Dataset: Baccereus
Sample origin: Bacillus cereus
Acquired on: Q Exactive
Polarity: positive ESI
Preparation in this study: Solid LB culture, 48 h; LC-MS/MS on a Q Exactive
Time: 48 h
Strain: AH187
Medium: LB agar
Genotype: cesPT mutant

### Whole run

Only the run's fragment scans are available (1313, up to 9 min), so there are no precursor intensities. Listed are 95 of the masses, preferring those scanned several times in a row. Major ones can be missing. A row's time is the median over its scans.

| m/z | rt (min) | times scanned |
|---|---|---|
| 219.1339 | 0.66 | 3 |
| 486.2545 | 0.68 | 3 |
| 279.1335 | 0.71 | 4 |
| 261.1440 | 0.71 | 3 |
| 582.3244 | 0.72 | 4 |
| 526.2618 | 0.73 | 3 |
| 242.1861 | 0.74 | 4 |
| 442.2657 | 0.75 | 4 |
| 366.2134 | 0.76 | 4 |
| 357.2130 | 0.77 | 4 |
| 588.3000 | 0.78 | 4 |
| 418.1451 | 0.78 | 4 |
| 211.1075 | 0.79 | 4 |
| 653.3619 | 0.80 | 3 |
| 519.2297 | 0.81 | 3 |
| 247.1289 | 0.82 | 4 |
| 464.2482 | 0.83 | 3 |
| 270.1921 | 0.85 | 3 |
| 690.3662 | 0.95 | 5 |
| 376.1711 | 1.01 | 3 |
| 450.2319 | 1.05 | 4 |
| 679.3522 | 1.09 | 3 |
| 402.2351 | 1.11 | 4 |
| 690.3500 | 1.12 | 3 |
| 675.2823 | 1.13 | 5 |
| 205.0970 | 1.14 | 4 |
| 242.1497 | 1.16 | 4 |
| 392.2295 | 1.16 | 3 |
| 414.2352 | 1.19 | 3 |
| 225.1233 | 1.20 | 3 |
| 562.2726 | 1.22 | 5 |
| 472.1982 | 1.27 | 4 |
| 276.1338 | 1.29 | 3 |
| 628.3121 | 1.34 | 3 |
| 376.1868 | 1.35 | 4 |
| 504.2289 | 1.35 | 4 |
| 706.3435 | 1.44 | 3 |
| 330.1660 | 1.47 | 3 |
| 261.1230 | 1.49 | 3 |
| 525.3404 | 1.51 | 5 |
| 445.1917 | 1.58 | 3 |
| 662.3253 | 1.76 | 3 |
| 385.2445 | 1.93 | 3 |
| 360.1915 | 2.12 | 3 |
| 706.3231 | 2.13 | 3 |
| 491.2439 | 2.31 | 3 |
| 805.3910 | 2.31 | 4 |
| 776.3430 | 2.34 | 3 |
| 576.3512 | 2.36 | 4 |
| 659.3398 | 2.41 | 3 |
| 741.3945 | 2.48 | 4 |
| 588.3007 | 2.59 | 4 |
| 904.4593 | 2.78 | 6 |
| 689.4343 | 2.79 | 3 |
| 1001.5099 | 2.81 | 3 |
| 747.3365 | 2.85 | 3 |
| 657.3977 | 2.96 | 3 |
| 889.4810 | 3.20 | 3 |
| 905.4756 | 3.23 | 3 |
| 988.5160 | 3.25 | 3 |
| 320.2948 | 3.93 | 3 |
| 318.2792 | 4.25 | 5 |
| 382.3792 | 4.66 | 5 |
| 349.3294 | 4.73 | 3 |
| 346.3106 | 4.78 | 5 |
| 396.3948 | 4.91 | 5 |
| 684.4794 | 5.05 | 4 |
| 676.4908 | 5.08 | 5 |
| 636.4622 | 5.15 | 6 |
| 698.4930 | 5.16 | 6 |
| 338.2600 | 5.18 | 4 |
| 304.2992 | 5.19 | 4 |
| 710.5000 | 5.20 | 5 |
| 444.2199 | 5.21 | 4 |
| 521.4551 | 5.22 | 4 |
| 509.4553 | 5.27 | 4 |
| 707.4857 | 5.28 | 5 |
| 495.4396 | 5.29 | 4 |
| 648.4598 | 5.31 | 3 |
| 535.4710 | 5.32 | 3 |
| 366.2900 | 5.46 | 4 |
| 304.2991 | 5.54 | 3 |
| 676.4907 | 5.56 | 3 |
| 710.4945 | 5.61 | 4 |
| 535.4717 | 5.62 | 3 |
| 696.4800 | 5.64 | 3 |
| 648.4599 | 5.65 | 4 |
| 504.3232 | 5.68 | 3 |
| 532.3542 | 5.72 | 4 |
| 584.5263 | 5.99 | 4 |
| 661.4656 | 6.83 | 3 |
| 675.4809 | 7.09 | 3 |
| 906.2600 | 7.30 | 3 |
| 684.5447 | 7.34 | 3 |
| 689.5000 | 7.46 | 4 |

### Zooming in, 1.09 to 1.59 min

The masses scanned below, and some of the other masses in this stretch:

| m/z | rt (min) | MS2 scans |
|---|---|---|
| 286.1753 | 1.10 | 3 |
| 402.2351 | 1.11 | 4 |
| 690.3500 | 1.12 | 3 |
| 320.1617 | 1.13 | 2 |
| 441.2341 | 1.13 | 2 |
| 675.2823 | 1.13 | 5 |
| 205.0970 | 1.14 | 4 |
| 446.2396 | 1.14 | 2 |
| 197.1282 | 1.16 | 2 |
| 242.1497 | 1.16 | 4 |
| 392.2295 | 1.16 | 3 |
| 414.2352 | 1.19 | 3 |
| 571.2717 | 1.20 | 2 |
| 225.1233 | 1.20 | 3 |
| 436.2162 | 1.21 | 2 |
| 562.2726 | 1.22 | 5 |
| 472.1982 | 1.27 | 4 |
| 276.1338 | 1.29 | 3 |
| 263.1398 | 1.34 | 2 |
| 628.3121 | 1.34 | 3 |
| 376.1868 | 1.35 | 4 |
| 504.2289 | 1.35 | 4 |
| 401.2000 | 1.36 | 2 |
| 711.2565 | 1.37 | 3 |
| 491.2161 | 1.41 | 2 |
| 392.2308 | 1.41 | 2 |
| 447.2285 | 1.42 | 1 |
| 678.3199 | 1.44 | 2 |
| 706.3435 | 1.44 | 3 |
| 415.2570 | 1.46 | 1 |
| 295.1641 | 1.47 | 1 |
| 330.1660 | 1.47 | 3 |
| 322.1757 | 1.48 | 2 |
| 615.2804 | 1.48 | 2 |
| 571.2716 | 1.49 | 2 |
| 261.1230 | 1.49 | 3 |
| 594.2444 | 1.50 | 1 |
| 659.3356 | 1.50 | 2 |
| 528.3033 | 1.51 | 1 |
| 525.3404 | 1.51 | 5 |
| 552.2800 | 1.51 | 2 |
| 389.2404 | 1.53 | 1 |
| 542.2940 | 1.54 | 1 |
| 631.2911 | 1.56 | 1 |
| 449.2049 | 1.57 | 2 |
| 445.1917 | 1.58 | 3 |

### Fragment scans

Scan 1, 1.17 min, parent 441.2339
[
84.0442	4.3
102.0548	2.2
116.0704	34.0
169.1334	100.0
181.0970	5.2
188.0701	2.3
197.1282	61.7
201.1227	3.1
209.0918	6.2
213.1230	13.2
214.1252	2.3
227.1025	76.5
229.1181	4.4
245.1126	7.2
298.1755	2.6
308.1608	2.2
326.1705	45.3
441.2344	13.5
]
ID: Ion C20H33N4O7+, likely [M+H]+ of C20H32N4O7; structure open. (p = 1.00).
Fragment ions:
  441.2344: C20H33N4O7+ (precursor)
  326.1705: C15H24N3O5+
  245.1126: C10H17N2O5+
  229.1181: C10H17N2O4+
  227.1025: C10H15N2O4+
  213.1230: C10H17N2O3+
  209.0918: C10H13N2O3+
  197.1282: C10H17N2O2+
  181.0970: C9H13N2O2+
  169.1334: C9H17N2O+
  116.0704: C5H10NO2+
  84.0442: C4H6NO+
Possible structures for C20H32N4O7 [M+H]+ (probability):
  CC(C)C(NC(=O)C1CCCN1)C(=O)NC(CCC(=O)O)C(=O)N1CCCC1C(=O)O (in silico) (0.22)
  other (0.78)

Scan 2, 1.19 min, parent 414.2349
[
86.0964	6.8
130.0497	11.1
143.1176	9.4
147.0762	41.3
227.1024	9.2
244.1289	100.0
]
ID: Ion C18H32N5O6+, likely [M+H]+ of C18H31N5O6; structure open. (p = 0.98). Class: Polypeptides.
Fragment ions:
  244.1289: C10H18N3O4+
  227.1024: C10H15N2O4+
  147.0762: C5H11N2O3+
  143.1176: C7H15N2O+
  130.0497: C5H8NO3+
  86.0964: C5H12N+
Possible structures for C18H31N5O6 [M+H]+ (probability):
  CC(C)CC(NC(=O)CN)C(=O)N1CCCC1C(=O)NC(CCC(N)=O)C(=O)O (in silico) (0.06)
  CCC(C)C(NC(=O)CN)C(=O)N1CCCC1C(=O)NC(CCC(N)=O)C(=O)O (in silico) (0.05)
  other (0.89)

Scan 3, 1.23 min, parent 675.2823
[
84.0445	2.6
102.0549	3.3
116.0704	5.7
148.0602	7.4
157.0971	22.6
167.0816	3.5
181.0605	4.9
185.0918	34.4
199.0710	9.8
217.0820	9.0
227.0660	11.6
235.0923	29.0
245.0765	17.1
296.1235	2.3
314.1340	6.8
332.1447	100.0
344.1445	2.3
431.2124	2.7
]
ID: Ion formula C27H43N6O14+; adduct and structure open. (p = 0.99).
Fragment ions:
  314.1340: C13H20N3O6+
  245.0765: C9H13N2O6+
  235.0923: C8H15N2O6+
  227.0660: C9H11N2O5+
  199.0710: C8H11N2O4+
  185.0918: C8H13N2O3+
  181.0605: C8H9N2O3+
  157.0971: C7H13N2O2+
  148.0602: C5H10NO4+
  116.0704: C5H10NO2+

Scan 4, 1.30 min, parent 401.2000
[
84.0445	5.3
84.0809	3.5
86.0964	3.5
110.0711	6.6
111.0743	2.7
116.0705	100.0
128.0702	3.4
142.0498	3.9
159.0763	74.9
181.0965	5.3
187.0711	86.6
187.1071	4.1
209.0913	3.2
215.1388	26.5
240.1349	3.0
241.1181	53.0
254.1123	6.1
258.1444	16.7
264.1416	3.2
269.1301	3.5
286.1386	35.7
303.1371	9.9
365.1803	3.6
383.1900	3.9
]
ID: Ion C17H29N4O7+, likely [M+H]+ of C17H28N4O7; structure open. (p = 0.97).
Fragment ions:
  286.1386: C12H20N3O5+
  258.1444: C11H20N3O4+
  254.1123: C11H16N3O4+
  241.1181: C11H17N2O4+
  215.1388: C10H19N2O3+
  187.1071: C8H15N2O3+
  187.0711: C7H11N2O4+
  181.0965: C9H13N2O2+
  159.0763: C6H11N2O3+
  116.0705: C5H10NO2+
  110.0711: C5H8N3+
  84.0445: C4H6NO+

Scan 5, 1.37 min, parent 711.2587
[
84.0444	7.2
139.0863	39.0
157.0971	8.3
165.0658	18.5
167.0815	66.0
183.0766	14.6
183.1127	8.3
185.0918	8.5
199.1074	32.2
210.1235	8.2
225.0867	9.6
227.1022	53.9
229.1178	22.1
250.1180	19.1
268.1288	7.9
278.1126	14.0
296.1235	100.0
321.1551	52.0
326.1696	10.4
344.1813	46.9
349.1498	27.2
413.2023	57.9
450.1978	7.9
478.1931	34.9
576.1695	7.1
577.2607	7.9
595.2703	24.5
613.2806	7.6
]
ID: Level 4: C27H42N4O18 | [M+H]+.
Fragment ions:
  595.2703: C25H43N2O14+
  577.2607: C25H41N2O13+
  478.1931: C20H32NO12+
  450.1978: C19H32NO11+
  344.1813: C15H26N3O6+
  326.1696: C15H24N3O5+
  296.1235: C13H18N3O5+
  278.1126: C13H16N3O4+
  268.1288: C12H18N3O4+
  250.1180: C12H16N3O3+
  229.1178: C10H17N2O4+
  227.1022: C10H15N2O4+
  225.0867: C10H13N2O4+
  210.1235: C10H16N3O2+
  199.1074: C9H15N2O3+
  185.0918: C8H13N2O3+
  183.1127: C9H15N2O2+
  183.0766: C8H11N2O3+
  167.0815: C8H11N2O2+
  165.0658: C8H9N2O2+
  157.0971: C7H13N2O2+
  139.0863: C7H11N2O+
  84.0444: C4H6NO+

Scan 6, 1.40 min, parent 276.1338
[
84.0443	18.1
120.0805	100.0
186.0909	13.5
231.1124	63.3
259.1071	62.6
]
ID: Ion formula C14H18N3O3+; adduct and structure open. (p = 1.00).
Fragment ions:
  259.1071: C14H15N2O3+ (NH3 lost)
  231.1124: C13H15N2O2+ (CH3NO lost)
  186.0909: C12H12NO+ (C2H6N2O2 lost)
  120.0805: C8H10N+
  84.0443: C4H6NO+

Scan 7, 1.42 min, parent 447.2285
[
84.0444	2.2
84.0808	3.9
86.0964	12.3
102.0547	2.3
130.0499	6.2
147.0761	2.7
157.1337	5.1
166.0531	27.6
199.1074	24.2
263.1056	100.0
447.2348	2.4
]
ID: Likely magnesium adduct ion: MgC15H36N4O8Na+. (p = 0.65)

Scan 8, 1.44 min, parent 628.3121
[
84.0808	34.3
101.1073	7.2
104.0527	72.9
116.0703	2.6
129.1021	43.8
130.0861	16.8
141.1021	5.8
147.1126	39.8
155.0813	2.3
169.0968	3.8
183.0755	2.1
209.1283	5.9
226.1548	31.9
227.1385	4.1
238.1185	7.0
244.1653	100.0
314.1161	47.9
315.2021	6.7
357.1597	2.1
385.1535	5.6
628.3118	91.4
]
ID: Ion C27H46N7O8S+, likely [M+H]+ of C27H45N7O8S; structure open. (p = 0.96).
Fragment ions:
  628.3118: C27H46N7O8S+ (precursor)
  385.1535: C16H25N4O5S+
  315.2021: C14H27N4O4+
  244.1653: C11H22N3O3+
  238.1185: C11H16N3O3+
  227.1385: C11H19N2O3+
  226.1548: C11H20N3O2+
  209.1283: C11H17N2O2+
  147.1126: C6H15N2O2+
  141.1021: C7H13N2O+
  130.0861: C6H12NO2+
  129.1021: C6H13N2O+
  104.0527: C4H10NS+
  101.1073: C5H13N2+
  84.0808: C5H10N+
Possible structures for C27H45N7O8S [M+H]+ (probability):
  CSCCC(NC(=O)C(C)NC(=O)C1CCC(=O)N1)C(=O)NC(C)C(=O)N1CCCC1C(=O)NC(CCCCN)C(=O)O (in silico) (0.20)
  other (0.80)

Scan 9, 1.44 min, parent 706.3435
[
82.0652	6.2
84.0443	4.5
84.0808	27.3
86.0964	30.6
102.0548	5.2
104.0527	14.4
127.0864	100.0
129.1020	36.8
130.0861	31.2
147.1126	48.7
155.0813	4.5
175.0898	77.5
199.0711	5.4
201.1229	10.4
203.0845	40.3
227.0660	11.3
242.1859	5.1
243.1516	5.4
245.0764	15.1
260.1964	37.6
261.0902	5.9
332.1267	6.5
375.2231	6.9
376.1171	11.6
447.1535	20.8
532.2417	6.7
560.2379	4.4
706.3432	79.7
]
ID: Ion C29H52N7O11S+, likely [M+H]+ of C29H51N7O11S; structure open. (p = 0.98).
Fragment ions:
  706.3432: C29H52N7O11S+ (precursor)
  560.2379: C23H38N5O9S+
  447.1535: C17H27N4O8S+
  375.2231: C16H31N4O6+
  260.1964: C12H26N3O3+
  245.0764: C9H13N2O6+
  243.1516: C12H23N2OS+
  242.1859: C12H24N3O2+
  227.0660: C9H11N2O5+
  201.1229: C9H17N2O3+
  199.0711: C8H11N2O4+
  175.0898: C7H15N2OS+
  155.0813: C7H11N2O2+
  147.1126: C6H15N2O2+
  130.0861: C6H12NO2+
  129.1020: C6H13N2O+
  127.0864: C6H11N2O+
  104.0527: C4H10NS+
  102.0548: C4H8NO2+
  86.0964: C5H12N+
  84.0808: C5H10N+
  84.0443: C4H6NO+
  82.0652: C5H8N+

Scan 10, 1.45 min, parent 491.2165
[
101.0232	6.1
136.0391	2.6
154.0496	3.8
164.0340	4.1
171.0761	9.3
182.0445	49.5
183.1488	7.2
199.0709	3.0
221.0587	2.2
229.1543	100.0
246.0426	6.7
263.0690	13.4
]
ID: Ion formula C20H35N4O8S+; adduct and structure open. (p = 1.00). Class: Polypeptides.
Fragment ions:
  246.0426: C9H12NO5S+
  229.1543: C11H21N2O3+
  183.1488: C10H19N2O+
  182.0445: C8H8NO4+
  171.0761: C7H11N2O3+
  164.0340: C8H6NO3+
  101.0232: C4H5O3+

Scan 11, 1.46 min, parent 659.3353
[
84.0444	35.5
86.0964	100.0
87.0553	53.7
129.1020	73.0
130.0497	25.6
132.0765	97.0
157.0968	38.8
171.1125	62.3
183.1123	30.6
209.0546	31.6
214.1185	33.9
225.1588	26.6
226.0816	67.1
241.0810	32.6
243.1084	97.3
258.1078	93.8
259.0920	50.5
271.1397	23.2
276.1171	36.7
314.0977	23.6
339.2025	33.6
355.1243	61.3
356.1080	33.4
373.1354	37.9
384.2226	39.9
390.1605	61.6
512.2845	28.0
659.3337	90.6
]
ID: Ion C27H47N8O11+, likely [M+H]+ of C27H46N8O11; structure open. (p = 0.99).
Fragment ions:
  659.3337: C27H47N8O11+ (precursor)
  390.1605: C14H24N5O8+
  373.1354: C14H21N4O8+
  276.1171: C8H16N6O5+•
  259.0920: C10H15N2O6+
  258.1078: C10H16N3O5+
  241.0810: C10H13N2O5+
  226.0816: C9H12N3O4+
  225.1588: C12H21N2O2+
  214.1185: C9H16N3O3+
  209.0546: C9H9N2O4+
  183.1123: C9H15N2O2+
  171.1125: C8H15N2O2+
  157.0968: C7H13N2O2+
  132.0765: C4H10N3O2+
  130.0497: C5H8NO3+
  129.1020: C6H13N2O+
  87.0553: C3H7N2O+
  86.0964: C5H12N+
  84.0444: C4H6NO+

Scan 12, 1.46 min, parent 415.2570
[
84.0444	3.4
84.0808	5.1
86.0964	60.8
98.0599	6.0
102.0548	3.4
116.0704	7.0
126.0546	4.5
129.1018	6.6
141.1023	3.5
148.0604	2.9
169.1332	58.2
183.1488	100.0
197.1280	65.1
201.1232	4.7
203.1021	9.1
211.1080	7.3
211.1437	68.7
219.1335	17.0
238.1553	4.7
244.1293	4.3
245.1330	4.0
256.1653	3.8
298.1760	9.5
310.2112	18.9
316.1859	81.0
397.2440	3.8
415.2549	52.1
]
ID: Ion C19H35N4O6+, likely [M+H]+ of C19H34N4O6; structure open. (p = 0.98).
Fragment ions:
  415.2549: C19H35N4O6+ (precursor)
  316.1859: C14H26N3O5+ (C5H9NO lost)
  310.2112: C16H28N3O3+
  298.1760: C14H24N3O4+
  244.1293: C10H18N3O4+
  238.1553: C12H20N3O2+
  219.1335: C9H19N2O4+
  211.1437: C11H19N2O2+
  211.1080: C10H15N2O3+
  203.1021: C8H15N2O4+
  201.1232: C9H17N2O3+
  197.1280: C10H17N2O2+
  183.1488: C10H19N2O+
  169.1332: C9H17N2O+
  129.1018: C6H13N2O+
  126.0546: C6H8NO2+
  116.0704: C5H10NO2+
  98.0599: C5H8NO+
  86.0964: C5H12N+
  84.0808: C5H10N+
Possible structures for C19H34N4O6 [M+H]+ (probability):
  CC(C)CC(NC(=O)C1CCCN1C(=O)C(N)C(C)C)C(=O)NC(CO)C(=O)O (in silico) (0.07)
  CCC(C)C(NC(=O)C1CCCN1C(=O)C(N)C(C)C)C(=O)NC(CO)C(=O)O (in silico) (0.05)
  other (0.88)

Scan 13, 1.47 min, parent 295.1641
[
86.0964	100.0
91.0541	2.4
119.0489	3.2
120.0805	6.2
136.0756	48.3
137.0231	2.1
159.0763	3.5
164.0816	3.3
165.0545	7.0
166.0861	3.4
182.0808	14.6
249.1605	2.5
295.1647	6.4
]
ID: [M+H]+, C15H22N2O4, CCC(C)C(N)C(=O)NC(Cc1ccc(O)cc1)C(=O)O, Ile-Tyr [level 2] Stereochemistry is not determined.
Fragment ions:
  295.1647: C15H23N2O4+ (precursor)
  182.0808: C9H12NO3+
  165.0545: C9H9O3+
  136.0756: C8H10NO+
  120.0805: C8H10N+
  119.0489: C8H7O+
  91.0541: C7H7+
  86.0964: C5H12N+

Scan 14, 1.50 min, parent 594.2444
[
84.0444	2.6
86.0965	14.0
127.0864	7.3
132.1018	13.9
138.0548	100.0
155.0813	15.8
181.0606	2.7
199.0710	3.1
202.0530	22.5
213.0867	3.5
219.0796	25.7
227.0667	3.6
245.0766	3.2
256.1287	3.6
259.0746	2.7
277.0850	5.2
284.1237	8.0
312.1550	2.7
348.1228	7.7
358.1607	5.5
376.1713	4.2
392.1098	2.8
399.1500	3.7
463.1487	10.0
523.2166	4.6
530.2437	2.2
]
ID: Ion C23H40N5O11S+, likely [M+H]+ of C23H39N5O11S; structure open. (p = 0.95).
Fragment ions:
  463.1487: C17H27N4O9S+
  376.1713: C15H26N3O8+
  358.1607: C15H24N3O7+
  284.1237: C12H18N3O5+
  202.0530: C8H12NO3S+
  155.0813: C7H11N2O2+
  138.0548: C7H8NO2+
  132.1018: C6H14NO2+
  127.0864: C6H11N2O+
  86.0965: C5H12N+

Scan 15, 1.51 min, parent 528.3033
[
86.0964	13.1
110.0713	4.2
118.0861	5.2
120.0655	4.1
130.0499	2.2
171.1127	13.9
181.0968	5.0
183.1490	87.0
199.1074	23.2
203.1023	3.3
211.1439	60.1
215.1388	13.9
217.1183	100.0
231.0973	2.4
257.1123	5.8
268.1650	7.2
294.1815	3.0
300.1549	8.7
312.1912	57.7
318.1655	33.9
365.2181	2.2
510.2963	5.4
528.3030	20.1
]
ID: Ion C24H42N5O8+, likely [M+H]+ of C24H41N5O8; structure open. (p = 1.00).
Fragment ions:
  528.3030: C24H42N5O8+ (precursor)
  318.1655: C13H24N3O6+
  312.1912: C15H26N3O4+
  300.1549: C13H22N3O5+
  268.1650: C13H22N3O3+
  257.1123: C11H17N2O5+
  217.1183: C9H17N2O4+
  215.1388: C10H19N2O3+
  211.1439: C11H19N2O2+
  199.1074: C9H15N2O3+
  183.1490: C10H19N2O+
  181.0968: C9H13N2O2+
  171.1127: C8H15N2O2+
  120.0655: C4H10NO3+
  118.0861: C5H12NO2+
  110.0713: C5H8N3+
  86.0964: C5H12N+
Possible structures for C24H41N5O8 [M+H]+ (probability):
  CC(C)CC(NC(=O)C1CCCN1)C(=O)NC(C(=O)N1CCCC1C(=O)NC(C(=O)O)C(C)O)C(C)O (in silico) (0.13)
  CCC(C)C(NC(=O)C1CCCN1)C(=O)NC(C(=O)N1CCCC1C(=O)NC(C(=O)O)C(C)O)C(C)O (in silico) (0.05)
  other (0.82)

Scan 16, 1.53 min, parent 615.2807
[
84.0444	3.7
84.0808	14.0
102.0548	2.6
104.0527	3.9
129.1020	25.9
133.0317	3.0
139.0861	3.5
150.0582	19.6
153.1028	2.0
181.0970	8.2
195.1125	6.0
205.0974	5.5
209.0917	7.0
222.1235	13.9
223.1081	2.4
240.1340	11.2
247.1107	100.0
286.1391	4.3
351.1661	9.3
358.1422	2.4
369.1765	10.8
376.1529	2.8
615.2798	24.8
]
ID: Ion C26H43N6O9S+, likely [M+H]+ of C26H42N6O9S; structure open. (p = 0.96).
Fragment ions:
  615.2798: C26H43N6O9S+ (precursor)
  369.1765: C16H25N4O6+
  286.1391: C12H20N3O5+
  240.1340: C11H18N3O3+
  222.1235: C11H16N3O2+
  209.0917: C10H13N2O3+
  205.0974: C11H13N2O2+
  195.1125: C10H15N2O2+
  181.0970: C9H13N2O2+
  150.0582: C5H12NO2S+
  129.1020: C6H13N2O+
  84.0808: C5H10N+
Possible structures for C26H42N6O9S [M+H]+ (probability):
  CSCCC(NC(=O)C1CCCN1C(=O)C(CCC(=O)O)NC(=O)C(CCCCN)NC(=O)C1CCC(=O)N1)C(=O)O (in silico) (0.23)
  other (0.77)

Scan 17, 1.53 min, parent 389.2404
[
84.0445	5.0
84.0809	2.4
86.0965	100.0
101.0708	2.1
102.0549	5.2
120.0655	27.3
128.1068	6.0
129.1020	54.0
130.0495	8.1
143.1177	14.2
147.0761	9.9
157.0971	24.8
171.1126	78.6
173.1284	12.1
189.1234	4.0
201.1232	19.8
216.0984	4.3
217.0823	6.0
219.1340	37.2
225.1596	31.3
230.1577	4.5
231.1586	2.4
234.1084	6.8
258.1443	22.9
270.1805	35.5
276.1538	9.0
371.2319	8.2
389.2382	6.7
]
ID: Ion C17H33N4O6+, likely [M+H]+ of C17H32N4O6; structure open. (p = 0.97).
Fragment ions:
  389.2382: C17H33N4O6+ (precursor)
  276.1538: C11H22N3O5+
  270.1805: C13H24N3O3+
  258.1443: C11H20N3O4+
  234.1084: C8H16N3O5+
  225.1596: C12H21N2O2+
  219.1340: C9H19N2O4+
  217.0823: C8H13N2O5+
  216.0984: C8H14N3O4+
  201.1232: C9H17N2O3+
  173.1284: C8H17N2O2+
  171.1126: C8H15N2O2+
  157.0971: C7H13N2O2+
  147.0761: C5H11N2O3+
  143.1177: C7H15N2O+
  130.0495: C5H8NO3+
  129.1020: C6H13N2O+
  128.1068: C7H14NO+
  120.0655: C4H10NO3+
  102.0549: C4H8NO2+
  86.0965: C5H12N+
  84.0445: C4H6NO+

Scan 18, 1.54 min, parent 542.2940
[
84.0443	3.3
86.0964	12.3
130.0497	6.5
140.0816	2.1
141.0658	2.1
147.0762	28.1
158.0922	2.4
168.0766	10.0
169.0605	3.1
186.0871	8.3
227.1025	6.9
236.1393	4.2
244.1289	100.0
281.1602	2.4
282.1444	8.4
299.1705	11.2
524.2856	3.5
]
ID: Ion C23H40N7O8+, likely [M+H]+ of C23H39N7O8; structure open. (p = 0.98).
Fragment ions:
  282.1444: C13H20N3O4+
  244.1289: C10H18N3O4+
  236.1393: C12H18N3O2+
  227.1025: C10H15N2O4+
  186.0871: C7H12N3O3+
  168.0766: C7H10N3O2+
  147.0762: C5H11N2O3+
  130.0497: C5H8NO3+
  86.0964: C5H12N+
Possible structures for C23H39N7O8 [M+H]+ (probability):
  CC(C)CC(NC(=O)CNC(=O)C(N)CCC(N)=O)C(=O)N1CCCC1C(=O)NC(CCC(N)=O)C(=O)O (in silico) (0.10)
  CCC(C)C(NC(=O)CNC(=O)C(N)CCC(N)=O)C(=O)N1CCCC1C(=O)NC(CCC(N)=O)C(=O)O (in silico) (0.03)
  other (0.87)

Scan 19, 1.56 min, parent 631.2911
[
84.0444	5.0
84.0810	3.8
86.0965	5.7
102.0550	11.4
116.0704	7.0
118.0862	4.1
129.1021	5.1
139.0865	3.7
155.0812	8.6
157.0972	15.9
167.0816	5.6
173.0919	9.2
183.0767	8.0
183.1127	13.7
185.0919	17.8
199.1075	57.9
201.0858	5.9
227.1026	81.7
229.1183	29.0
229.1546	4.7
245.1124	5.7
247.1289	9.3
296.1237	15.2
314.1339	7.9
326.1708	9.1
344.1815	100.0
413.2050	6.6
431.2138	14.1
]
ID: Ion C26H43N6O12+, likely [M+H]+ of C26H42N6O12; structure open. (p = 0.96).
Fragment ions:
  413.2050: C23H29N2O5+
  344.1815: C15H26N3O6+
  326.1708: C15H24N3O5+
  314.1339: C13H20N3O6+
  296.1237: C13H18N3O5+
  245.1124: C10H17N2O5+
  229.1546: C11H21N2O3+
  227.1026: C10H15N2O4+
  201.0858: C8H13N2O4+
  199.1075: C9H15N2O3+
  185.0919: C8H13N2O3+
  183.1127: C9H15N2O2+
  183.0767: C8H11N2O3+
  173.0919: C7H13N2O3+
  167.0816: C8H11N2O2+
  157.0972: C7H13N2O2+
  155.0812: C7H11N2O2+
  129.1021: C6H13N2O+
  118.0862: C5H12NO2+
  116.0704: C5H10NO2+
  102.0550: C4H8NO2+
  86.0965: C5H12N+
  84.0444: C4H6NO+

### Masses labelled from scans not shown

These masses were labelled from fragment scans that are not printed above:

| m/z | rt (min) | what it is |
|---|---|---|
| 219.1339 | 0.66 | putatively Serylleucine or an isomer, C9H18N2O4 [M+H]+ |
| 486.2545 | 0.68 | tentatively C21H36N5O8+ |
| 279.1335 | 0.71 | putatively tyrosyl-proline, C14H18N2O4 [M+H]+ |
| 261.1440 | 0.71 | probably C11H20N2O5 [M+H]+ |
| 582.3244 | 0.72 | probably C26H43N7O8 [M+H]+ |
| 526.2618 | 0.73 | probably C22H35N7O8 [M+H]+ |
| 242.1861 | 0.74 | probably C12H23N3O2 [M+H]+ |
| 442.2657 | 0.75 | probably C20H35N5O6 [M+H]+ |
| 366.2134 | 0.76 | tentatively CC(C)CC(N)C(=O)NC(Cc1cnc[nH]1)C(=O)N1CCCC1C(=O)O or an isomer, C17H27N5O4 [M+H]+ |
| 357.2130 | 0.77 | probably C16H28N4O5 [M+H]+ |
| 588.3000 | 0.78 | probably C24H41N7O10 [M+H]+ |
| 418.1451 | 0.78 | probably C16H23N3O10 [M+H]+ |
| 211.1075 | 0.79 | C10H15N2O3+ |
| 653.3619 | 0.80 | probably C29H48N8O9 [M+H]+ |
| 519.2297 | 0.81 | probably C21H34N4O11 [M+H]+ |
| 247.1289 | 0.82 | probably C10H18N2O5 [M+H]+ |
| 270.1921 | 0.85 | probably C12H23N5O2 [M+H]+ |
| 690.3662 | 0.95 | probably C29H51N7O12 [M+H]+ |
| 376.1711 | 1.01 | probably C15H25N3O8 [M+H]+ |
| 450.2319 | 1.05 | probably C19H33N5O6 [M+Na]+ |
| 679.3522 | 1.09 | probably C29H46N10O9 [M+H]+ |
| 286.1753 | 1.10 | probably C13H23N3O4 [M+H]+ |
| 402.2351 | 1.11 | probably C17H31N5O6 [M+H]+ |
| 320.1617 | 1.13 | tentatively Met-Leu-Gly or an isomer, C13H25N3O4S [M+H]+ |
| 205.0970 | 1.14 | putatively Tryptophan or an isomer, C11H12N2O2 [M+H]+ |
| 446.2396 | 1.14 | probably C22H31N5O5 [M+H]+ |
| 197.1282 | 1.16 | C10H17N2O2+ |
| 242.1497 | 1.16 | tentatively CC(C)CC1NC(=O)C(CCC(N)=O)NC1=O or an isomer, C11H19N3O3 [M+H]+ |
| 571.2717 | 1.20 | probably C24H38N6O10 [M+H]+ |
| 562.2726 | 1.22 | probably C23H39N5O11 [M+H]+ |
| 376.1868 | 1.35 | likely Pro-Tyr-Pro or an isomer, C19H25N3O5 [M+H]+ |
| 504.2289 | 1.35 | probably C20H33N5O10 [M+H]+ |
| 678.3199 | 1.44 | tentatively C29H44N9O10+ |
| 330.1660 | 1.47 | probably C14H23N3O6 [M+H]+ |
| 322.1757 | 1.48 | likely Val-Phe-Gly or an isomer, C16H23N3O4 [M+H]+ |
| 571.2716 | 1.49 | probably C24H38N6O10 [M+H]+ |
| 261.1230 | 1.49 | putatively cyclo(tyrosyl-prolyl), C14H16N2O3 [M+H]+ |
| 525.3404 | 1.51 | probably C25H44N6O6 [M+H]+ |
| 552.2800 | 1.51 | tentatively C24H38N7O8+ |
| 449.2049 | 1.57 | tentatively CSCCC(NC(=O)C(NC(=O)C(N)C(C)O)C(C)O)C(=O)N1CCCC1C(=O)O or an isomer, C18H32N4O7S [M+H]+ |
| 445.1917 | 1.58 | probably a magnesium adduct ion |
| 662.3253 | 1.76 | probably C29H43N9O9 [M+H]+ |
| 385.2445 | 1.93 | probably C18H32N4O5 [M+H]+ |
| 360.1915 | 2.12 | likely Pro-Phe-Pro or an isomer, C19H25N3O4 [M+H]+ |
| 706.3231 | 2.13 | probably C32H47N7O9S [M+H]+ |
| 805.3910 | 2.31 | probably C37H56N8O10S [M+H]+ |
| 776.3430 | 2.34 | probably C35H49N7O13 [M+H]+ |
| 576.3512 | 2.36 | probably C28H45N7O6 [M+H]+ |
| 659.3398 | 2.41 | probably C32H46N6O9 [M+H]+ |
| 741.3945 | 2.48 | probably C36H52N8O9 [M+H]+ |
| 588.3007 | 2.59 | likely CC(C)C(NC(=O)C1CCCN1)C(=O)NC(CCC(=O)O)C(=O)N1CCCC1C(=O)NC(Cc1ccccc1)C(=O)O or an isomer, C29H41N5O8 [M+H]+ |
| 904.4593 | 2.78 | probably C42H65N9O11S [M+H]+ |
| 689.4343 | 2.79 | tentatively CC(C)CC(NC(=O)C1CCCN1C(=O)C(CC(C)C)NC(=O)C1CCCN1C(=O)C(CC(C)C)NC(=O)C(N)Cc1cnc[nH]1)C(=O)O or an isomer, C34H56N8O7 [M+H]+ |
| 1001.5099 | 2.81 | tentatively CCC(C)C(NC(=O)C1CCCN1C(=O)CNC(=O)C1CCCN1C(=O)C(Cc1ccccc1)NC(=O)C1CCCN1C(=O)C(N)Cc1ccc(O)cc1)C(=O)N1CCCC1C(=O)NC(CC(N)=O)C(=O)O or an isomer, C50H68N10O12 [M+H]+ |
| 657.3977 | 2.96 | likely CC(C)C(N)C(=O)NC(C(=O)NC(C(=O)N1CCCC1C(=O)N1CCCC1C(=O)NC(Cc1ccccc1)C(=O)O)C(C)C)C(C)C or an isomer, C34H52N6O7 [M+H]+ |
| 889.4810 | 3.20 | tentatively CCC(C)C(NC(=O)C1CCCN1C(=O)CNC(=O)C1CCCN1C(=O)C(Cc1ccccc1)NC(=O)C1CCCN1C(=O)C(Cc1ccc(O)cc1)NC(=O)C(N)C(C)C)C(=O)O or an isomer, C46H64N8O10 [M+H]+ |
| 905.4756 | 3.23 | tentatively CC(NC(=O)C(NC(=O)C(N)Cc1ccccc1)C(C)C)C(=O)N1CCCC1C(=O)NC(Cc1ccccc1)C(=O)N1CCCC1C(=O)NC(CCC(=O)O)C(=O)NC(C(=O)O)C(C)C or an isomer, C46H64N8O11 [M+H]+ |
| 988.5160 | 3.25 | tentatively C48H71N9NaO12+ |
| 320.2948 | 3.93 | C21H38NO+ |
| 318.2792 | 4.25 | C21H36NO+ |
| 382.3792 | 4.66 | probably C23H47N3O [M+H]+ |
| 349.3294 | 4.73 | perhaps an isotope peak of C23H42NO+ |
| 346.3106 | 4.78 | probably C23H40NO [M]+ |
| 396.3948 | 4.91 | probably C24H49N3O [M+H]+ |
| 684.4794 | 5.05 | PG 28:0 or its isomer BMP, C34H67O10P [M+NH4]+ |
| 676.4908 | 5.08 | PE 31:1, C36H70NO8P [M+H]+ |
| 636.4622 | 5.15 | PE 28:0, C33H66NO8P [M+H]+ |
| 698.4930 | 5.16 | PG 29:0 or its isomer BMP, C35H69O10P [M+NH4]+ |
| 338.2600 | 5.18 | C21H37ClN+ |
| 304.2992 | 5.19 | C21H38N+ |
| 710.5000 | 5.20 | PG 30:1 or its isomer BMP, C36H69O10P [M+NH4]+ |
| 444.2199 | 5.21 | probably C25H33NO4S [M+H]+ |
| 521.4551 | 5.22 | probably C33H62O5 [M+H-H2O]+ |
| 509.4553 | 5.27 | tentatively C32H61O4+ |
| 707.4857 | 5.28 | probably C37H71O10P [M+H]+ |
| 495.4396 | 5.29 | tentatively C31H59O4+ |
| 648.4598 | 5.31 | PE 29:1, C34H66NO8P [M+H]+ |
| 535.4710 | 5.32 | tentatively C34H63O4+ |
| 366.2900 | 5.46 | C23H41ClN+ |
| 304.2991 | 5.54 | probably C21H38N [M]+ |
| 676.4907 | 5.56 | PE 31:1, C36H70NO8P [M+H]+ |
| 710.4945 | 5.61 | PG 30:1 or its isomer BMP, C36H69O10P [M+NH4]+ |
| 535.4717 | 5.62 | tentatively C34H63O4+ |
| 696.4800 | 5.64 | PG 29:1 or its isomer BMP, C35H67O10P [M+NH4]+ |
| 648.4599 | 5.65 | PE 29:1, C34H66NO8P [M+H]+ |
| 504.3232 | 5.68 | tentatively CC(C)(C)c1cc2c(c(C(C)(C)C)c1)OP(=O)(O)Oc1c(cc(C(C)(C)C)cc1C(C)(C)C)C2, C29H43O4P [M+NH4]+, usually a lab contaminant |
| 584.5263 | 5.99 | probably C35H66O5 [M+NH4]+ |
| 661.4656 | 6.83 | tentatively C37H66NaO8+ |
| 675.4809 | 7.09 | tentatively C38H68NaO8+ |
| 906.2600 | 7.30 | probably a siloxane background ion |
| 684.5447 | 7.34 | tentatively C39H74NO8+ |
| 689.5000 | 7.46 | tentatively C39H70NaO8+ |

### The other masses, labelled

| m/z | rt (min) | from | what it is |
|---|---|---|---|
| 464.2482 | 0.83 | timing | probably [M+Na]+ of the molecule that gives 442.2657 (C20H35N5O6) |
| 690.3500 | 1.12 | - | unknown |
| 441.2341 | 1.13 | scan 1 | probably C20H32N4O7 [M+H]+ |
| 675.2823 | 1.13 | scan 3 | C27H43N6O14+ |
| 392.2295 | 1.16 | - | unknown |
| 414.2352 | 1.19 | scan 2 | probably C18H31N5O6 [M+H]+ |
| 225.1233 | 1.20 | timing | probably [M+H-NH3]+ of the molecule that gives 242.1497 (tentatively CC(C)CC1NC(=O)C(CCC(N)=O)NC1=O or an isomer) |
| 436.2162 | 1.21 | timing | probably [M+Na]+ of the molecule that gives 414.2352 (C18H31N5O6) |
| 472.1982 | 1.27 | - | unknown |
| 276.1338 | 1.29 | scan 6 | C14H18N3O3+ |
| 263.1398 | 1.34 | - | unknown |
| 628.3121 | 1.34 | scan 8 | probably C27H45N7O8S [M+H]+ |
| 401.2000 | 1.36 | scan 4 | probably C17H28N4O7 [M+H]+ |
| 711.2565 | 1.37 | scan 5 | probably C27H42N4O18 [M+H]+ |
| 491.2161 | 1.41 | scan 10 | C20H35N4O8S+ |
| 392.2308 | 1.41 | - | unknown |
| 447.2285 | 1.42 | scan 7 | probably a magnesium adduct ion |
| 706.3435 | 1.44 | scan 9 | probably C29H51N7O11S [M+H]+ |
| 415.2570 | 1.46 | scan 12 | probably C19H34N4O6 [M+H]+ |
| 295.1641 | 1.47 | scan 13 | putatively Ile-Tyr or an isomer, C15H22N2O4 [M+H]+ |
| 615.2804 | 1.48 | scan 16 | probably C26H42N6O9S [M+H]+ |
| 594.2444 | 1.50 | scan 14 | probably C23H39N5O11S [M+H]+ |
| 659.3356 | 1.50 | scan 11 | probably C27H46N8O11 [M+H]+ |
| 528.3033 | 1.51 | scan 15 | probably C24H41N5O8 [M+H]+ |
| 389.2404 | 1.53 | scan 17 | probably C17H32N4O6 [M+H]+ |
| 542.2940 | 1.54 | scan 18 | probably C23H39N7O8 [M+H]+ |
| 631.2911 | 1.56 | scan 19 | probably C26H42N6O12 [M+H]+ |
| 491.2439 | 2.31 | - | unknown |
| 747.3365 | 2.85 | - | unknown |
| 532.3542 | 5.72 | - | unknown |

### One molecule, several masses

- At 0.75 min, 2 masses probably come from one molecule, C20H35N5O6: 442.2657 [M+H]+ and 464.2482 [M+Na]+.
- At 1.16 min, 2 masses probably come from one molecule, tentatively CC(C)CC1NC(=O)C(CCC(N)=O)NC1=O or an isomer (C11H19N3O3): 242.1497 [M+H]+ and 225.1233 [M+H-NH3]+.
- At 1.19 min, 2 masses probably come from one molecule, C18H31N5O6: 414.2352 [M+H]+ and 436.2162 [M+Na]+.